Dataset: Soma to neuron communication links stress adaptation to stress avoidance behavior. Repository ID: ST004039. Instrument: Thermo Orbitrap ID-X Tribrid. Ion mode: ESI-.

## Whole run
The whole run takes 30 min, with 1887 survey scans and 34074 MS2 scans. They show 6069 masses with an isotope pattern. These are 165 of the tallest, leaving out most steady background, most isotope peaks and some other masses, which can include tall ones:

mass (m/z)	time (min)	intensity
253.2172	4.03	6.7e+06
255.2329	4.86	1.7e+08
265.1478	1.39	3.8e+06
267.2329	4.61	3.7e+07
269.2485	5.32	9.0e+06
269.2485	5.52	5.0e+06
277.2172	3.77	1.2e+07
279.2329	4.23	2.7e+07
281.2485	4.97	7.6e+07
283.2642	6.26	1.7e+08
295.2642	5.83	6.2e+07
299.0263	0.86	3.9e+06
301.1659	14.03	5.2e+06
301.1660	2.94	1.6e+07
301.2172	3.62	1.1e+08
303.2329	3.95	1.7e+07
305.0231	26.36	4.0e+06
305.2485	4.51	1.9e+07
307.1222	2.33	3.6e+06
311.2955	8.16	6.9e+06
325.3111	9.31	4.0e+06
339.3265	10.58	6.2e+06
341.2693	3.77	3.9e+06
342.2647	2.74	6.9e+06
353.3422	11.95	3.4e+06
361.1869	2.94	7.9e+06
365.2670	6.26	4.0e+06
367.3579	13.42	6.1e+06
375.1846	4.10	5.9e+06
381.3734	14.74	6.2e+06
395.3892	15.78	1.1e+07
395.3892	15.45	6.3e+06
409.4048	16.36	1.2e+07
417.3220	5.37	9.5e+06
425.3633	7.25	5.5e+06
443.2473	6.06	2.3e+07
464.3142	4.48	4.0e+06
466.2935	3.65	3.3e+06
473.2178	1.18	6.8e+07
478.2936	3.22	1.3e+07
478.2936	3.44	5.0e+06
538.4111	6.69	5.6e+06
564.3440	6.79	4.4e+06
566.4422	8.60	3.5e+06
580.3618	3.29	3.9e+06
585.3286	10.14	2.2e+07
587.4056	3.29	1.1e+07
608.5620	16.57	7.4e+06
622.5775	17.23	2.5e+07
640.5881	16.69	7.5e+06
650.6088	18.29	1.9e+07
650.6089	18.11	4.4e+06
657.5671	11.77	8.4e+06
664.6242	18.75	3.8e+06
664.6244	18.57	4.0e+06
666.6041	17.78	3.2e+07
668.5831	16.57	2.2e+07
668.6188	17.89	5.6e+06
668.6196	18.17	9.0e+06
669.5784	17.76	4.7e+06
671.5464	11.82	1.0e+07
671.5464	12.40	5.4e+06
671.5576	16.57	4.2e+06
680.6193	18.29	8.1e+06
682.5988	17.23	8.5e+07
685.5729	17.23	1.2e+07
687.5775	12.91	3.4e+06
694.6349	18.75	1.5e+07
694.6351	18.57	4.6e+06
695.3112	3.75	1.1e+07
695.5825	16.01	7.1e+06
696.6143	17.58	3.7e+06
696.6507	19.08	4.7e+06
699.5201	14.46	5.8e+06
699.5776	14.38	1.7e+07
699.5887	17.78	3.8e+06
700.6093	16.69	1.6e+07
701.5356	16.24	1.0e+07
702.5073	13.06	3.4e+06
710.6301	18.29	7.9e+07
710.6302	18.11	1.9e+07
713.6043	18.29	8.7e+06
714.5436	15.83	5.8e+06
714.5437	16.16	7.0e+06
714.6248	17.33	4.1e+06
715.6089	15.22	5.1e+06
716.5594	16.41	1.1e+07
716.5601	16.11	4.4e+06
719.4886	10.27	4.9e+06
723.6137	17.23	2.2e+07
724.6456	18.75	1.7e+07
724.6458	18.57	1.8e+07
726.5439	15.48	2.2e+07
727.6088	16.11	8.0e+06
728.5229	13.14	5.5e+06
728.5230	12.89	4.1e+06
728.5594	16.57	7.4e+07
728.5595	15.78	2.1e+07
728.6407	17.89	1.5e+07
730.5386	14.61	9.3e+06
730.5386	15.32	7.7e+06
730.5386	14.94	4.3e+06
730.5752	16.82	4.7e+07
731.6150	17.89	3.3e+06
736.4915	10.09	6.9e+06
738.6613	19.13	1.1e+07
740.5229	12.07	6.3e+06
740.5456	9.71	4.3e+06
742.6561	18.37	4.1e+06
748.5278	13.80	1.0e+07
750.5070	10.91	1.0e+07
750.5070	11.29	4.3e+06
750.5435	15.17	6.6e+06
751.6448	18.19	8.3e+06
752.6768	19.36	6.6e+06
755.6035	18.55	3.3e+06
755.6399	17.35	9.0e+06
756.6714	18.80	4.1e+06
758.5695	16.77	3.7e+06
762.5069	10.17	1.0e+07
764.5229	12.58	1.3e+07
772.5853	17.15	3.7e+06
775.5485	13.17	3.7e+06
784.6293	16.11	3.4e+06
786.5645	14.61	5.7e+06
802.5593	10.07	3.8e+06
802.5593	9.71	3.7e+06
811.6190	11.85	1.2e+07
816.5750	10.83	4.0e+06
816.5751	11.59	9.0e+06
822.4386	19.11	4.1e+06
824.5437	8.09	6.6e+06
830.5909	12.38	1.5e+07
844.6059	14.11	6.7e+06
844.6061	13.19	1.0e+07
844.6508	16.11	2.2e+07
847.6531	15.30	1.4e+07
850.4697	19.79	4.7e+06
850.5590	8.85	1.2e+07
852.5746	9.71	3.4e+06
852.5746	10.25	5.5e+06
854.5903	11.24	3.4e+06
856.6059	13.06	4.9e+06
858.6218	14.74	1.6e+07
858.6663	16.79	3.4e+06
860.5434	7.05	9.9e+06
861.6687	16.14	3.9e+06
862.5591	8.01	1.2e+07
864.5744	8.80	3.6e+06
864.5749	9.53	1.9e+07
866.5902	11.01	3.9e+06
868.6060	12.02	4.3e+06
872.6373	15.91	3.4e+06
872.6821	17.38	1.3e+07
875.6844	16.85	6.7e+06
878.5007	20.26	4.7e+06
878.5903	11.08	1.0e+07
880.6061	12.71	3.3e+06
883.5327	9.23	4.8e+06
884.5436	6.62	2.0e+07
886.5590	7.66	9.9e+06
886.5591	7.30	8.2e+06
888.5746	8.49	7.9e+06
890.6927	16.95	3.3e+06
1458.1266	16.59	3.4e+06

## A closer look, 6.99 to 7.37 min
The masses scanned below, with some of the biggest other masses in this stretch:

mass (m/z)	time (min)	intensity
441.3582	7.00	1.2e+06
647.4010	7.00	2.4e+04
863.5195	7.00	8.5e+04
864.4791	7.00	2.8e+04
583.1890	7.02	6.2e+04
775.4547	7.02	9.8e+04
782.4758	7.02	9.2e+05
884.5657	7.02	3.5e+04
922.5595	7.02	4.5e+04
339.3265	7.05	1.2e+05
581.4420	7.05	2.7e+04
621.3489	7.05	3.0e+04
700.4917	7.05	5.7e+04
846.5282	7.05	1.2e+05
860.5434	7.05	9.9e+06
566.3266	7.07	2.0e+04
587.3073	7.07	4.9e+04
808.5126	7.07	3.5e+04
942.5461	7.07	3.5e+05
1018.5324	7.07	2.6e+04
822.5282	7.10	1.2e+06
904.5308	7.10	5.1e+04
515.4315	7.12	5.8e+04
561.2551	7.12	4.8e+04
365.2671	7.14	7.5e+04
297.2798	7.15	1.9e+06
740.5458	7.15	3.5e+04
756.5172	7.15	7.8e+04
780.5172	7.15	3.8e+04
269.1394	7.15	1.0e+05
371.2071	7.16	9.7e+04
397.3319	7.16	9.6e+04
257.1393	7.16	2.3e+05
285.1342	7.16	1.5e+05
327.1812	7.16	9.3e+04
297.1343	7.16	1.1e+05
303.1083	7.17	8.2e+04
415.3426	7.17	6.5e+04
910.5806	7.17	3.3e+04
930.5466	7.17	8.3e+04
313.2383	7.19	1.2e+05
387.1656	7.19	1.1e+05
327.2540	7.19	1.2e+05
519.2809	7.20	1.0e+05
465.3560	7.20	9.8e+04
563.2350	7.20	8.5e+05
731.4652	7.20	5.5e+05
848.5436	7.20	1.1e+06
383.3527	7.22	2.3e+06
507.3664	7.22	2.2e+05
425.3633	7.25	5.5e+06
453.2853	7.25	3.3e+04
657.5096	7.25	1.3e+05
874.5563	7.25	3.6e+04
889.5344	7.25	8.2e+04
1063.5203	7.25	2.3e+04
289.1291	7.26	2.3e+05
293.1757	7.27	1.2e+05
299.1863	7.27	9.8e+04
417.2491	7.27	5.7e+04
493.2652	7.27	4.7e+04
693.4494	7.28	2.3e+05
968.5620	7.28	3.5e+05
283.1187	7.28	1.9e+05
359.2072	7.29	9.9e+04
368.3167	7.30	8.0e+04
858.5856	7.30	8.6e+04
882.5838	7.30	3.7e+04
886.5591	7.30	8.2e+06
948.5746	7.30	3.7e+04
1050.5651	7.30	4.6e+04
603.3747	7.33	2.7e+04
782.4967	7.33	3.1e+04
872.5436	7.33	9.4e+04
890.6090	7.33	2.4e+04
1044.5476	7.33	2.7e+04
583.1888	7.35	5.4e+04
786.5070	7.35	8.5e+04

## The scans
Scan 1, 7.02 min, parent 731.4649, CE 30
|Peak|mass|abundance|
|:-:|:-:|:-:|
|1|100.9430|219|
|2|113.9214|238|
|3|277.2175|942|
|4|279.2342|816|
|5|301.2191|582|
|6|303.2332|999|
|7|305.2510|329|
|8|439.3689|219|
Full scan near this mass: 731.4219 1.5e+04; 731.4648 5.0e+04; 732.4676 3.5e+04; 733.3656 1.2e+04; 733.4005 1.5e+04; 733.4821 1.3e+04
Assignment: Ion C42H68O8P-, likely [M-H]- of C42H69O8P; structure open.

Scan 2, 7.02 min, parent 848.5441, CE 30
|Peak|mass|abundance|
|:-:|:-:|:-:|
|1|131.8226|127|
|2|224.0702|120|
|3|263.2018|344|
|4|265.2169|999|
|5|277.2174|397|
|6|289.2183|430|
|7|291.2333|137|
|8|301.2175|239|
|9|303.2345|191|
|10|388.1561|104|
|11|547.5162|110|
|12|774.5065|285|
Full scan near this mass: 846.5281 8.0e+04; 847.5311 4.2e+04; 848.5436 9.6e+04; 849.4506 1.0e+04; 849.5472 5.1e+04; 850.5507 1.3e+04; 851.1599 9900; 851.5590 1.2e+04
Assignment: Level 3: PC 37:7 | C45H76NO8P | [M+CH3COO]-.
Peak formulas, by exact mass: 774.5065 = C44H73NO8P-; 388.1561 = C24H22NO4-; 301.2175 = C20H29O2-; 291.2333 = C19H31O2-; 277.2174 = C18H29O2-; 265.2169 = C17H29O2-; 263.2018 = C17H27O2-; 224.0702 = C7H15NO5P-

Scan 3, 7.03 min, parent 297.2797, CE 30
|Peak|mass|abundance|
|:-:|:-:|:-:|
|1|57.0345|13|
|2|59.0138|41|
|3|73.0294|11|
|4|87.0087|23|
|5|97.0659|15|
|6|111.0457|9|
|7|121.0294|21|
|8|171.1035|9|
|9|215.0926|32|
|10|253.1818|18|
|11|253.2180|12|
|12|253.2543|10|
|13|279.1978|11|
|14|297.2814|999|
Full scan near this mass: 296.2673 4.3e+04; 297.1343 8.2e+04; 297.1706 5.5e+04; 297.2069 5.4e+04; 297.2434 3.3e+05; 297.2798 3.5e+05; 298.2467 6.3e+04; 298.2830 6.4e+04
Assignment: Ion C19H37O2-, likely [M-H]- of C19H38O2; structure open. The spectrum may be mixed.

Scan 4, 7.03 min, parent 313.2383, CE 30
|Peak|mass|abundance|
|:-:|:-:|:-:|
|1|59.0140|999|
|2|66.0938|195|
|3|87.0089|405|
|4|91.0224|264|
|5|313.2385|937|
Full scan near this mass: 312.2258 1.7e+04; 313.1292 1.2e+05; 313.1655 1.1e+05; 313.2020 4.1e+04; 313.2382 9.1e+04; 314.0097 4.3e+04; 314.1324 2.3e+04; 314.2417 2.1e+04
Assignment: Ion formula probably C18H33O4-. The spectrum may be mixed.
Peak formulas, by exact mass: 313.2385 = C18H33O4- precursor; 87.0089 = C3H3O3-; 59.0140 = C2H3O2-

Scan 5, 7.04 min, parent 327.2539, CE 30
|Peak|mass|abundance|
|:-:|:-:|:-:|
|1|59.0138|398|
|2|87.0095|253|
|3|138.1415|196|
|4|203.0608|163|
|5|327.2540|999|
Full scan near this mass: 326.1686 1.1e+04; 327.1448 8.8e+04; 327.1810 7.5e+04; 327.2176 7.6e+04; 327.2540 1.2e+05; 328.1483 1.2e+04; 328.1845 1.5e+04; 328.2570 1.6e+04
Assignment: Ion formula probably C19H35O4-. The spectrum may be mixed.
Peak formulas, by exact mass: 327.2540 = C19H35O4- precursor; 87.0095 = C3H3O3-; 59.0138 = C2H3O2-

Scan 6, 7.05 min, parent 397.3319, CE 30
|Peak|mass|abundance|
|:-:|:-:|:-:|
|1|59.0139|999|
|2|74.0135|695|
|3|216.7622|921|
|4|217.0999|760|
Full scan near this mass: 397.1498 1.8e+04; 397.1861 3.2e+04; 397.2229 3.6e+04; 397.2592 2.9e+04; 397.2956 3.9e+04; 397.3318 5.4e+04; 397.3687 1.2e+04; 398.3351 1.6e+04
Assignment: Composition C24H45O4-; not identified further. Much of the strong signal is not assigned to this ion. The spectrum may be mixed.

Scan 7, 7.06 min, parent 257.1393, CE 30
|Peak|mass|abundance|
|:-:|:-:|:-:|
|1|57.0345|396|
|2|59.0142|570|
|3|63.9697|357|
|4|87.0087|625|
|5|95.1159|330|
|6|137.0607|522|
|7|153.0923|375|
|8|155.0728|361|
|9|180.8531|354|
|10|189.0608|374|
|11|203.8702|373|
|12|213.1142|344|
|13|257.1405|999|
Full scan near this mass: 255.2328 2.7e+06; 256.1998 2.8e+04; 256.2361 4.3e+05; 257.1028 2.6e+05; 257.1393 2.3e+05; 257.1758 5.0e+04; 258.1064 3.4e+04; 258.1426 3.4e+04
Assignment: Ion formula probably C13H21O5-. The spectrum may be mixed.
Peak formulas, by exact mass: 257.1405 = C13H21O5- precursor; 213.1142 = C11H17O4-; 153.0923 = C9H13O2-; 137.0607 = C8H9O2-; 87.0087 = C3H3O3-; 59.0142 = C2H3O2-; 57.0345 = C3H5O-

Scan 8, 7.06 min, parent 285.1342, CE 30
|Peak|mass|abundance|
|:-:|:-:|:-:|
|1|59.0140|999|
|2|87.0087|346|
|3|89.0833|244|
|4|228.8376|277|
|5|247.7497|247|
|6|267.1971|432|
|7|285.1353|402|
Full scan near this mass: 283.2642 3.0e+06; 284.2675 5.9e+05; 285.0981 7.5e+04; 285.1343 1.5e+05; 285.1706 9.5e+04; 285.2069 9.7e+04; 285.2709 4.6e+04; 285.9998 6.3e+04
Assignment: Ion formula probably C14H21O6-. A better scan would help confirm this. The spectrum may be mixed.
Peak formulas, by exact mass: 285.1353 = C14H21O6- precursor; 87.0087 = C3H3O3-; 59.0140 = C2H3O2-

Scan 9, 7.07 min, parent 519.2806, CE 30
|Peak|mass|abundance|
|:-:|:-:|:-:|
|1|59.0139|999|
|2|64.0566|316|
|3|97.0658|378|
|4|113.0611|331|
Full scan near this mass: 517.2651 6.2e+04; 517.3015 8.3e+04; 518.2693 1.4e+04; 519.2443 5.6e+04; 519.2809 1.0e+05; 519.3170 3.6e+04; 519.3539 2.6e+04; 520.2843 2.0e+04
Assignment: Ion formula probably C25H43O11-. A better scan would help confirm this. The spectrum may be mixed.
Peak formulas, by exact mass: 113.0611 = C6H9O2-; 97.0658 = C6H9O-; 59.0139 = C2H3O2-

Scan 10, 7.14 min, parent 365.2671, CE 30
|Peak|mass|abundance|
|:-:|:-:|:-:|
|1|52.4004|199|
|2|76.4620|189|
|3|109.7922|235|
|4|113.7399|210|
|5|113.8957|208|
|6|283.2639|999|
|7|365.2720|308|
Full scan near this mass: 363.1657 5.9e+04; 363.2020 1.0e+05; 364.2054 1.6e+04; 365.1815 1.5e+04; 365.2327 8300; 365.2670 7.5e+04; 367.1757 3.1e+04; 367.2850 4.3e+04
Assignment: Composition C20H38NaO4-; not identified further. Another ion of the same compound would help confirm this.

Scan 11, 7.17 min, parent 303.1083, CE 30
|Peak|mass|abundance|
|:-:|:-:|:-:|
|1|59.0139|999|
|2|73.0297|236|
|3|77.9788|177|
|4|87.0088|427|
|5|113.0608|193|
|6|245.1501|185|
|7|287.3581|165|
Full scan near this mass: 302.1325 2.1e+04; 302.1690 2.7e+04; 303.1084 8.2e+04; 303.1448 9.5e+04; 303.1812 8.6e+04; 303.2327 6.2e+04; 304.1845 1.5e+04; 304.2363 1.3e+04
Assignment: Composition C13H19O8-; not identified further. A better scan would help confirm this. The spectrum may be mixed.
Peak formulas, by exact mass: 113.0608 = C6H9O2-; 87.0088 = C3H3O3-; 73.0297 = C3H5O2-; 59.0139 = C2H3O2-

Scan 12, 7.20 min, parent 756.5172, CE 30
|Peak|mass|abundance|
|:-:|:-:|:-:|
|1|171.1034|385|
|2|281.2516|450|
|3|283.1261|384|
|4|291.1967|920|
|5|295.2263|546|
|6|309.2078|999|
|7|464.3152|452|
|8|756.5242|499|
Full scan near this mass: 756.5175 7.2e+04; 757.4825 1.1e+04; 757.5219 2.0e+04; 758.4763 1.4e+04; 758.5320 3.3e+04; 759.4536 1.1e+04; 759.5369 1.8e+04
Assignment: Composition C41H75NO9P-; not identified further. Likely class: Glycerophospholipids.
Peak formulas, by exact mass: 756.5242 = C41H75NO9P- precursor; 464.3152 = C23H47NO6P-; 309.2078 = C18H29O4-; 291.1967 = C18H27O3-; 171.1034 = C9H15O3-

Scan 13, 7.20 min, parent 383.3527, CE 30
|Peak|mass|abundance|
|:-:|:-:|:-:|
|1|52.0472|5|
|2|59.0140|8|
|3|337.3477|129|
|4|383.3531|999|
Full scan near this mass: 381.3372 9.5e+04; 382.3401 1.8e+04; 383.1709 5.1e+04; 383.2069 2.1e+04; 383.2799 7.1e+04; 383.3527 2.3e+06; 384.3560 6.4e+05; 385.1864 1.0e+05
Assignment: Composition C24H47O3-; not identified further.
Peak formulas, by exact mass: 383.3531 = C24H47O3- precursor; 337.3477 = C23H45O-; 59.0140 = C2H3O2-

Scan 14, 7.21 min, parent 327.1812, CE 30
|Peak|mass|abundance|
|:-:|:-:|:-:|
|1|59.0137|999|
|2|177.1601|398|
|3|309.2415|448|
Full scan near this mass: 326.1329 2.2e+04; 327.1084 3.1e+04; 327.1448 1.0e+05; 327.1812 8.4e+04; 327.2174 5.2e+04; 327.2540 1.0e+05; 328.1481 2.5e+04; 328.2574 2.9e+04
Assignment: Ion formula probably C17H27O6-. The spectrum may be mixed.
Peak formulas, by exact mass: 59.0137 = C2H3O2-

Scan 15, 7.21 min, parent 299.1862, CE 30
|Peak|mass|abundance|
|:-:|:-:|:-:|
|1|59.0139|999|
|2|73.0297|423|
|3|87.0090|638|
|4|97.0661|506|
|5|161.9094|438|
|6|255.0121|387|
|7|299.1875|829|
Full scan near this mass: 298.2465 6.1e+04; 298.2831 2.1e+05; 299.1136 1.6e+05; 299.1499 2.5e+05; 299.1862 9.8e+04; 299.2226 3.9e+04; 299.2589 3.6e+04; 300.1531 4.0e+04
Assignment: Ion formula probably C16H27O5-. The spectrum may be mixed.
Peak formulas, by exact mass: 299.1875 = C16H27O5- precursor; 97.0661 = C6H9O-; 87.0090 = C3H3O3-; 73.0297 = C3H5O2-; 59.0139 = C2H3O2-

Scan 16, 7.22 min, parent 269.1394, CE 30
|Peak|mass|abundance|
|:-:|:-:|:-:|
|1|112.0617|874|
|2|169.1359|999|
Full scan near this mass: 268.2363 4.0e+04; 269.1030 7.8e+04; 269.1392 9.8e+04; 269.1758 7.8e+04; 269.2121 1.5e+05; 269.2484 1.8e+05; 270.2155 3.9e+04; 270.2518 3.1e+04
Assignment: Ion formula probably C14H21O5-. A better scan would help confirm this. The spectrum may be mixed.

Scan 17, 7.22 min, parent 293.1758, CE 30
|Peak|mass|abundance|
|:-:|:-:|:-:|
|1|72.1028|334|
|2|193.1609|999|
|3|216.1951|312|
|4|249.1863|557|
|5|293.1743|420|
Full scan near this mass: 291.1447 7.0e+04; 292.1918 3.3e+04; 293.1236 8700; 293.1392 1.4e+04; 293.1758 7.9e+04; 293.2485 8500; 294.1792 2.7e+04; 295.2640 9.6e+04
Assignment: Ion C17H25O4-, likely [M-H]- of C17H26O4; structure open.

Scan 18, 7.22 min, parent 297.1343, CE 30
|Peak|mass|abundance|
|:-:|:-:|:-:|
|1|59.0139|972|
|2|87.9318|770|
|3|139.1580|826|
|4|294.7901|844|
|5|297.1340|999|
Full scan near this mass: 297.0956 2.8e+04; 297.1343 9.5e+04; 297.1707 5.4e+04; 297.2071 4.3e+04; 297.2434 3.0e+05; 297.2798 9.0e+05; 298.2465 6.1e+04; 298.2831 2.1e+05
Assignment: Ion formula probably C15H21O6-. A better scan would help confirm this. The spectrum may be mixed.

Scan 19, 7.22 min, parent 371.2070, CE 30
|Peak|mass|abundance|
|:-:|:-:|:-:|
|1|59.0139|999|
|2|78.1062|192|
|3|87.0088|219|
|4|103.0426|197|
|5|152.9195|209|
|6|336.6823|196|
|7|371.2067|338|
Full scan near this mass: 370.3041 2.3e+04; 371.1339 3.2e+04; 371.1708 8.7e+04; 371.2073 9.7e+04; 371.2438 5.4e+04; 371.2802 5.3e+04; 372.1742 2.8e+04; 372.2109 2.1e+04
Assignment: Ion formula probably C19H31O7-. The spectrum may be mixed.
Peak formulas, by exact mass: 371.2067 = C19H31O7- precursor; 87.0088 = C3H3O3-; 59.0139 = C2H3O2-

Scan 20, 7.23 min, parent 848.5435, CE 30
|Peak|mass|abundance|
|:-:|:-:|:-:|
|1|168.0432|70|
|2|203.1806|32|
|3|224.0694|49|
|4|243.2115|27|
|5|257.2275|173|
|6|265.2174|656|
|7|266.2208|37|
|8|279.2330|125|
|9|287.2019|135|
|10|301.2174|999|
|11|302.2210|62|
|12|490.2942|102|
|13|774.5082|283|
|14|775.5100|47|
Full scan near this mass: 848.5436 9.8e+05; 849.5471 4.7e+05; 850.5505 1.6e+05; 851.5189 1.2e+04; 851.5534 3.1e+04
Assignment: [M+CH3COO]- of PC 17:2_20:5, C45H76NO8P (rule-based lipid annotation). Double-bond positions are not determined.
Peak formulas, by exact mass: 774.5082 = C44H73NO8P-; 490.2942 = C24H45NO7P-; 301.2174 = C20H29O2-; 287.2019 = C19H27O2-; 279.2330 = C18H31O2-; 265.2174 = C17H29O2-; 257.2275 = C19H29-; 224.0694 = C7H15NO5P-; 168.0432 = C4H11NO4P-

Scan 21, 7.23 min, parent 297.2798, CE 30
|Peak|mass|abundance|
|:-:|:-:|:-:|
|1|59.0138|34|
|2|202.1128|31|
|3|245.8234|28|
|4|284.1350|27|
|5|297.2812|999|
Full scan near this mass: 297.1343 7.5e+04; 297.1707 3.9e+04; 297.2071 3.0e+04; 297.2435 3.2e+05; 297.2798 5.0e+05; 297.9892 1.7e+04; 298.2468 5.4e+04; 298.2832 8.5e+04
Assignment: Ion formula probably C19H37O2-. The spectrum may be mixed.

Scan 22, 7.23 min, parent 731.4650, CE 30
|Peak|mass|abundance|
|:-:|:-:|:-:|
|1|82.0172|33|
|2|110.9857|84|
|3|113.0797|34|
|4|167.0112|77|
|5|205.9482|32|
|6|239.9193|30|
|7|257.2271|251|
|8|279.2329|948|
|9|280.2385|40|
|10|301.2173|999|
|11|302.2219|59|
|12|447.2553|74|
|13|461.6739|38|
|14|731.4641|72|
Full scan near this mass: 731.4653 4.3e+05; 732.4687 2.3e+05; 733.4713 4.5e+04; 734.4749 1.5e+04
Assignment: Ion C42H68O8P-, likely [M-H]- of C42H69O8P; structure open. Likely class: Glycerophospholipids.
Peak formulas, by exact mass: 731.4641 = C42H68O8P- precursor; 301.2173 = C20H29O2-; 279.2329 = C18H31O2-; 257.2271 = C19H29-; 167.0112 = C4H8O5P-; 110.9857 = CH4O4P-
Ranked candidates for C42H69O8P [M-H]-: CCC=CCC=CCC=CCC=CCC=CCCCC(=O)OC(COC(=O)CCCCCCCC=CCC=CCCCCC)COP(=O)(O)OC: 0.46; CCC=CCC=CCC=CCC=CCC=CCCCC(=O)OCC(COP(=O)(O)OC)OC(=O)CCCCCCCC=CCC=CCCCCC (in silico): 0.06; not listed: 0.48

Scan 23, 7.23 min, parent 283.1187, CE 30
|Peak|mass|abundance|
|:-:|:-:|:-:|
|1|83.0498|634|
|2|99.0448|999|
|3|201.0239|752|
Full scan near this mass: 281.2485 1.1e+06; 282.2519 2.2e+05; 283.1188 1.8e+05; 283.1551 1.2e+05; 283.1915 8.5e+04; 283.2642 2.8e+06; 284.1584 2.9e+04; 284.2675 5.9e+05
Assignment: Composition C14H19O6-; not identified further. A better scan would help confirm this. The spectrum may be mixed.
Peak formulas, by exact mass: 99.0448 = C5H7O2-; 83.0498 = C5H7O-

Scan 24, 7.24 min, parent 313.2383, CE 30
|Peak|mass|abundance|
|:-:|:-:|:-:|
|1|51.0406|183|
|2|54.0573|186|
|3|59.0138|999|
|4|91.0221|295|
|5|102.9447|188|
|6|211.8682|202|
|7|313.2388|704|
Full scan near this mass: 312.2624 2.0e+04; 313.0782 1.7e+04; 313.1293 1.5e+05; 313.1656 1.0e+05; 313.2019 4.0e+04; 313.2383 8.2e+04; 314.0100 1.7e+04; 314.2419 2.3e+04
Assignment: Ion formula probably C18H33O4-. The spectrum may be mixed.

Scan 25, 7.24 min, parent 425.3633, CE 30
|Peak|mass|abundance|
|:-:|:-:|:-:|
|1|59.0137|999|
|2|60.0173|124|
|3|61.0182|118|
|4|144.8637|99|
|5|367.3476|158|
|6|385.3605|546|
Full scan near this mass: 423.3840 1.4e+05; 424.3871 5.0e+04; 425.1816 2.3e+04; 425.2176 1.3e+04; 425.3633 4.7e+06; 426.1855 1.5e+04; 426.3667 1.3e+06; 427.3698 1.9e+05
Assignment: Ion formula probably C26H49O4-.
Peak formulas, by exact mass: 59.0137 = C2H3O2-
Ranked candidates for C26H50O4 [M-H]-: CCCCCCCCCCCCCCCCCCCCCC(CC(=O)O)OC(C)=O (in silico): 0.14; not listed: 0.86

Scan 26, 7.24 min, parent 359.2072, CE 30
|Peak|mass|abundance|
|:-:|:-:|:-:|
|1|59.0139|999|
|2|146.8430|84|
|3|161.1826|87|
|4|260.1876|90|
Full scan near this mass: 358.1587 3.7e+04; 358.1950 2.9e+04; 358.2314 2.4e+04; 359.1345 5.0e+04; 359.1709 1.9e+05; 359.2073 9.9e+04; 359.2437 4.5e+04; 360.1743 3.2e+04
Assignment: Ion formula probably C18H31O7-. The spectrum may be mixed.
Peak formulas, by exact mass: 59.0139 = C2H3O2-

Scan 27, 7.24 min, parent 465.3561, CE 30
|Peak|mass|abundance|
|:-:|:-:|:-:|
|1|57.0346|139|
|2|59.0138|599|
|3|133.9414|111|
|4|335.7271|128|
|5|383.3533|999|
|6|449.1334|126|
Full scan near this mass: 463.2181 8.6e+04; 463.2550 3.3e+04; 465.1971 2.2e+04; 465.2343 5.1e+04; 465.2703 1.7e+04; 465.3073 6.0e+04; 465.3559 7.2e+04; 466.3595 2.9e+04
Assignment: No formula scored well. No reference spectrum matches. The spectrum may be mixed.

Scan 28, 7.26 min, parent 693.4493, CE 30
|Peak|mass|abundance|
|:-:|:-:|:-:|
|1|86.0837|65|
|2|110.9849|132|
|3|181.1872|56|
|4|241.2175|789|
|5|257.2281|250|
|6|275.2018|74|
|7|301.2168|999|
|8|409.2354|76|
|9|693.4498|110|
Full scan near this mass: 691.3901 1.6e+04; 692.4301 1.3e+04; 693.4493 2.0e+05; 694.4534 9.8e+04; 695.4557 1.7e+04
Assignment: CCC=CCC=CCC=CCC=CCC=CCCCC(=O)OC(COC(=O)CCCCCCCCCCCCCC)COP(=O)(O)OC or a close isomer (C39H67O8P, [M-H]-). Likely class: Glycerophospholipids.
Peak formulas, by exact mass: 693.4498 = C39H66O8P- precursor; 409.2354 = C19H38O7P-; 301.2168 = C20H29O2-; 275.2018 = C18H27O2-; 257.2281 = C19H29-; 241.2175 = C15H29O2-; 110.9849 = CH4O4P-
Ranked candidates for C39H67O8P [M-H]-: CCC=CCC=CCC=CCC=CCC=CCCCC(=O)OC(COC(=O)CCCCCCCCCCCCCC)COP(=O)(O)OC: 0.17; CCC=CCC=CCC=CCC=CCCCCC(=O)OC(COC(=O)CCCCCCCC=CCCCCCCC)COP(=O)(O)OC: 0.06; CCC=CCC=CCC=CCC=CCC=CCCCC(=O)OCC(COP(=O)(O)OC)OC(=O)CCCCCCCCCCCCCC (in silico): 0.04; not listed: 0.73

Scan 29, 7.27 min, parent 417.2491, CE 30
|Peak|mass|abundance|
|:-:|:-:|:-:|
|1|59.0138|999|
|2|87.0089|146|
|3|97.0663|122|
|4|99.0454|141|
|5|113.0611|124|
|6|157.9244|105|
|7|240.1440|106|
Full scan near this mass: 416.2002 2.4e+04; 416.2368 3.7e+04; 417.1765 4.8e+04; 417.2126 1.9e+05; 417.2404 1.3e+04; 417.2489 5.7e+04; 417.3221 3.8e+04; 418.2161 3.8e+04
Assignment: Composition C21H37O8-; not identified further.
Peak formulas, by exact mass: 113.0611 = C6H9O2-; 99.0454 = C5H7O2-; 97.0663 = C6H9O-; 87.0089 = C3H3O3-; 59.0138 = C2H3O2-

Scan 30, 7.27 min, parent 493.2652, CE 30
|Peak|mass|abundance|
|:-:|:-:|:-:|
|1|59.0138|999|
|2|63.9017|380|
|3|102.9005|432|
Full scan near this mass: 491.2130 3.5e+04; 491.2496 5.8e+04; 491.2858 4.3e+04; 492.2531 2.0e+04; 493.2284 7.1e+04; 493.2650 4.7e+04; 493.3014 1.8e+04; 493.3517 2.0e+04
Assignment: Ion formula probably C23H41O11-. Another ion of the same compound would help confirm this. The spectrum may be mixed.
Peak formulas, by exact mass: 59.0138 = C2H3O2-

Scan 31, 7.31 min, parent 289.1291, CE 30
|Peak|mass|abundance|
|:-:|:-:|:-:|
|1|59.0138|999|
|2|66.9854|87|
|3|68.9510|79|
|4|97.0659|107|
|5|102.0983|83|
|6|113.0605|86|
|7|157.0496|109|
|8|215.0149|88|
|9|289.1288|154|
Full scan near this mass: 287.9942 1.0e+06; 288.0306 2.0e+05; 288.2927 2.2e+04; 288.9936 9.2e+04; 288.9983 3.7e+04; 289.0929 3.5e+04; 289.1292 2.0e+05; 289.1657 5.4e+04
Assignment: Composition C13H21O7-; not identified further.
Peak formulas, by exact mass: 289.1288 = C13H21O7- precursor; 157.0496 = C7H9O4-; 113.0605 = C6H9O2-; 97.0659 = C6H9O-; 59.0138 = C2H3O2-

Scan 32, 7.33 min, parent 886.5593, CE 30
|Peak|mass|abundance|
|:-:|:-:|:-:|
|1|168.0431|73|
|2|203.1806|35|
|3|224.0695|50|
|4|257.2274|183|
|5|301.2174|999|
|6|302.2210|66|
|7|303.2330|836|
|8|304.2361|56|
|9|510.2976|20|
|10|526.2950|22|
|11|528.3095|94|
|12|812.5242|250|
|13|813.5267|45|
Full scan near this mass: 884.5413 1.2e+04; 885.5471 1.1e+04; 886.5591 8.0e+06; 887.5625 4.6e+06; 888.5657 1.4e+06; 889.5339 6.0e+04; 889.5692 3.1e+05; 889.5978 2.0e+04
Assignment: [M+CH3COO]- of PC 20:4_20:5, C48H78NO8P (rule-based lipid annotation).
Peak formulas, by exact mass: 812.5242 = C47H75NO8P-; 528.3095 = C27H47NO7P-; 303.2330 = C20H31O2-; 301.2174 = C20H29O2-; 257.2274 = C19H29-; 224.0695 = C7H15NO5P-; 168.0431 = C4H11NO4P-

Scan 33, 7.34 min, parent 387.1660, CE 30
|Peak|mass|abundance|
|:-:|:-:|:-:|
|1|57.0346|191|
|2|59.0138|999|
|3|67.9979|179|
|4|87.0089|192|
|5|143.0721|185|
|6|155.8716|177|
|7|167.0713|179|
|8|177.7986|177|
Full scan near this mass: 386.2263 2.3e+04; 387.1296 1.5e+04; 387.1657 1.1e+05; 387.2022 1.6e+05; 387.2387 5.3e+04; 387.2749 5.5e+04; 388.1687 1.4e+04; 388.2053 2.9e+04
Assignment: Composition C18H27O9-; not identified further.
Peak formulas, by exact mass: 167.0713 = C9H11O3-; 143.0721 = C7H11O3-; 87.0089 = C3H3O3-; 59.0138 = C2H3O2-; 57.0346 = C3H5O-

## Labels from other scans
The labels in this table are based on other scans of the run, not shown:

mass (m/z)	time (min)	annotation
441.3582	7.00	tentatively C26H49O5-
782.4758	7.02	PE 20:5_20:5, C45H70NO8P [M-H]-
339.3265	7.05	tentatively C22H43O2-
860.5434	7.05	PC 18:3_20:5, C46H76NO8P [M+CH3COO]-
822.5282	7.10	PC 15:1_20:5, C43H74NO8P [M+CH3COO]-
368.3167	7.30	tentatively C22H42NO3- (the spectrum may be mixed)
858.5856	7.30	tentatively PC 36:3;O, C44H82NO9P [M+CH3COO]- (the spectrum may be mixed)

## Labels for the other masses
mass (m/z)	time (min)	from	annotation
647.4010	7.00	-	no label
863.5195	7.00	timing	probably [M+NO3]- of the molecule that gives 860.5434 (PC 18:3_20:5)
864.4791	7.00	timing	probably [M-H+CH3COONa]- of the molecule that gives 782.4758 (PE 20:5_20:5)
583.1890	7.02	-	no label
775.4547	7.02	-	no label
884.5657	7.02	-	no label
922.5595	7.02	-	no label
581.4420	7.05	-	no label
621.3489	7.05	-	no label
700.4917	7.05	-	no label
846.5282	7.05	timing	probably [M+HCOO]- of the molecule that gives 860.5434 (PC 18:3_20:5)
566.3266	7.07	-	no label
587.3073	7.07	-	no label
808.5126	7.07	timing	probably [M+HCOO]- of the molecule that gives 822.5282 (PC 15:1_20:5)
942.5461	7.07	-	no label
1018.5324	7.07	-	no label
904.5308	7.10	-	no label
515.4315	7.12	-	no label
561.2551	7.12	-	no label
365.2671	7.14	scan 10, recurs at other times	probably C20H38NaO4- (perhaps background, or a peak's tail)
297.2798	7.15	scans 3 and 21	probably C19H38O2 [M-H]- (the spectrum may be mixed)
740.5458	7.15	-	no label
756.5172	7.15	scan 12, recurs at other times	C41H75NO9P- (perhaps background, or a peak's tail)
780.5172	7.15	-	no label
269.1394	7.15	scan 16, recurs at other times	tentatively C14H21O5- (the spectrum may be mixed) (perhaps background, or a peak's tail)
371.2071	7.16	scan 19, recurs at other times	tentatively C19H31O7- (the spectrum may be mixed) (perhaps background, or a peak's tail)
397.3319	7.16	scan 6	probably C24H45O4- (the spectrum may be mixed)
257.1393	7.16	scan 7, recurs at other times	tentatively C13H21O5- (the spectrum may be mixed) (perhaps background, or a peak's tail)
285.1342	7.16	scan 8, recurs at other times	tentatively C14H21O6- (the spectrum may be mixed) (perhaps background, or a peak's tail)
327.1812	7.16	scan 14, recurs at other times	tentatively C17H27O6- (the spectrum may be mixed) (perhaps background, or a peak's tail)
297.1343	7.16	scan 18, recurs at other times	tentatively C15H21O6- (the spectrum may be mixed) (perhaps background, or a peak's tail)
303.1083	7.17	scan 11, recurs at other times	probably C13H19O8- (the spectrum may be mixed) (perhaps background, or a peak's tail)
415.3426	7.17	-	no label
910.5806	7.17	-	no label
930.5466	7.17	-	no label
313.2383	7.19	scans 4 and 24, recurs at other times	tentatively C18H33O4- (the spectrum may be mixed) (perhaps background, or a peak's tail)
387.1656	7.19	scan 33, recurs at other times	C18H27O9- (perhaps background, or a peak's tail)
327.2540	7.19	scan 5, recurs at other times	tentatively C19H35O4- (the spectrum may be mixed) (perhaps background, or a peak's tail)
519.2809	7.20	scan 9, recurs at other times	tentatively C25H43O11- (the spectrum may be mixed) (perhaps background, or a peak's tail)
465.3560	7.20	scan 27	no label
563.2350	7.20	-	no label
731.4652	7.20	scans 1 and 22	probably C42H69O8P [M-H]-
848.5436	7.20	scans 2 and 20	PC 37:7, C45H76NO8P [M+CH3COO]-
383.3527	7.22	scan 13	C24H47O3-
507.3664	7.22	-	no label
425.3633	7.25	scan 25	tentatively C26H49O4-
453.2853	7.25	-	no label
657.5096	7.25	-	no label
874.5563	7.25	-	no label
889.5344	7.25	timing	probably [M+NO3]- of the molecule that gives 886.5591 (PC 20:4_20:5)
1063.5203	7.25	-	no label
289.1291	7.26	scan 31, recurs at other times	C13H21O7- (perhaps background, or a peak's tail)
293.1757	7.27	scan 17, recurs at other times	probably C17H26O4 [M-H]- (perhaps background, or a peak's tail)
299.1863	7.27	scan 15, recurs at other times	tentatively C16H27O5- (the spectrum may be mixed) (perhaps background, or a peak's tail)
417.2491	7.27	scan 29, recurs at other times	C21H37O8- (perhaps background, or a peak's tail)
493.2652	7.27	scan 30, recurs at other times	tentatively C23H41O11- (the spectrum may be mixed) (perhaps background, or a peak's tail)
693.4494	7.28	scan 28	CCC=CCC=CCC=CCC=CCC=CCCCC(=O)OC(COC(=O)CCCCCCCCCCCCCC)COP(=O)(O)OC or an isomer, C39H67O8P [M-H]-
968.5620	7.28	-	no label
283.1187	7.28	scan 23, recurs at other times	probably C14H19O6- (the spectrum may be mixed) (perhaps background, or a peak's tail)
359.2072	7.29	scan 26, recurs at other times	tentatively C18H31O7- (the spectrum may be mixed) (perhaps background, or a peak's tail)
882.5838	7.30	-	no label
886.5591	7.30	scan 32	PC 20:4_20:5, C48H78NO8P [M+CH3COO]-
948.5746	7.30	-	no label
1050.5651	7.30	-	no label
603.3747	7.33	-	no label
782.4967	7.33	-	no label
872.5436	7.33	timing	probably [M+HCOO]- of the molecule that gives 886.5591 (PC 20:4_20:5)
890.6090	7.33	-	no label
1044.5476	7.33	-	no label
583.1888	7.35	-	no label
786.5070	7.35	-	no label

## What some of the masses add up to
- At 7.02 min, 2 masses probably come from one molecule, PE 20:5_20:5 (C45H70NO8P): 782.4758 [M-H]- and 864.4791 [M-H+CH3COONa]-.
- At 7.05 min, 3 masses probably come from one molecule, PC 18:3_20:5 (C46H76NO8P): 860.5434 [M+CH3COO]-, 846.5282 [M+HCOO]- and 863.5195 [M+NO3]-.
- At 7.10 min, 2 masses probably come from one molecule, PC 15:1_20:5 (C43H74NO8P): 822.5282 [M+CH3COO]- and 808.5126 [M+HCOO]-.
- At 7.30 min, 3 masses probably come from one molecule, PC 20:4_20:5 (C48H78NO8P): 886.5591 [M+CH3COO]-, 872.5436 [M+HCOO]- and 889.5344 [M+NO3]-.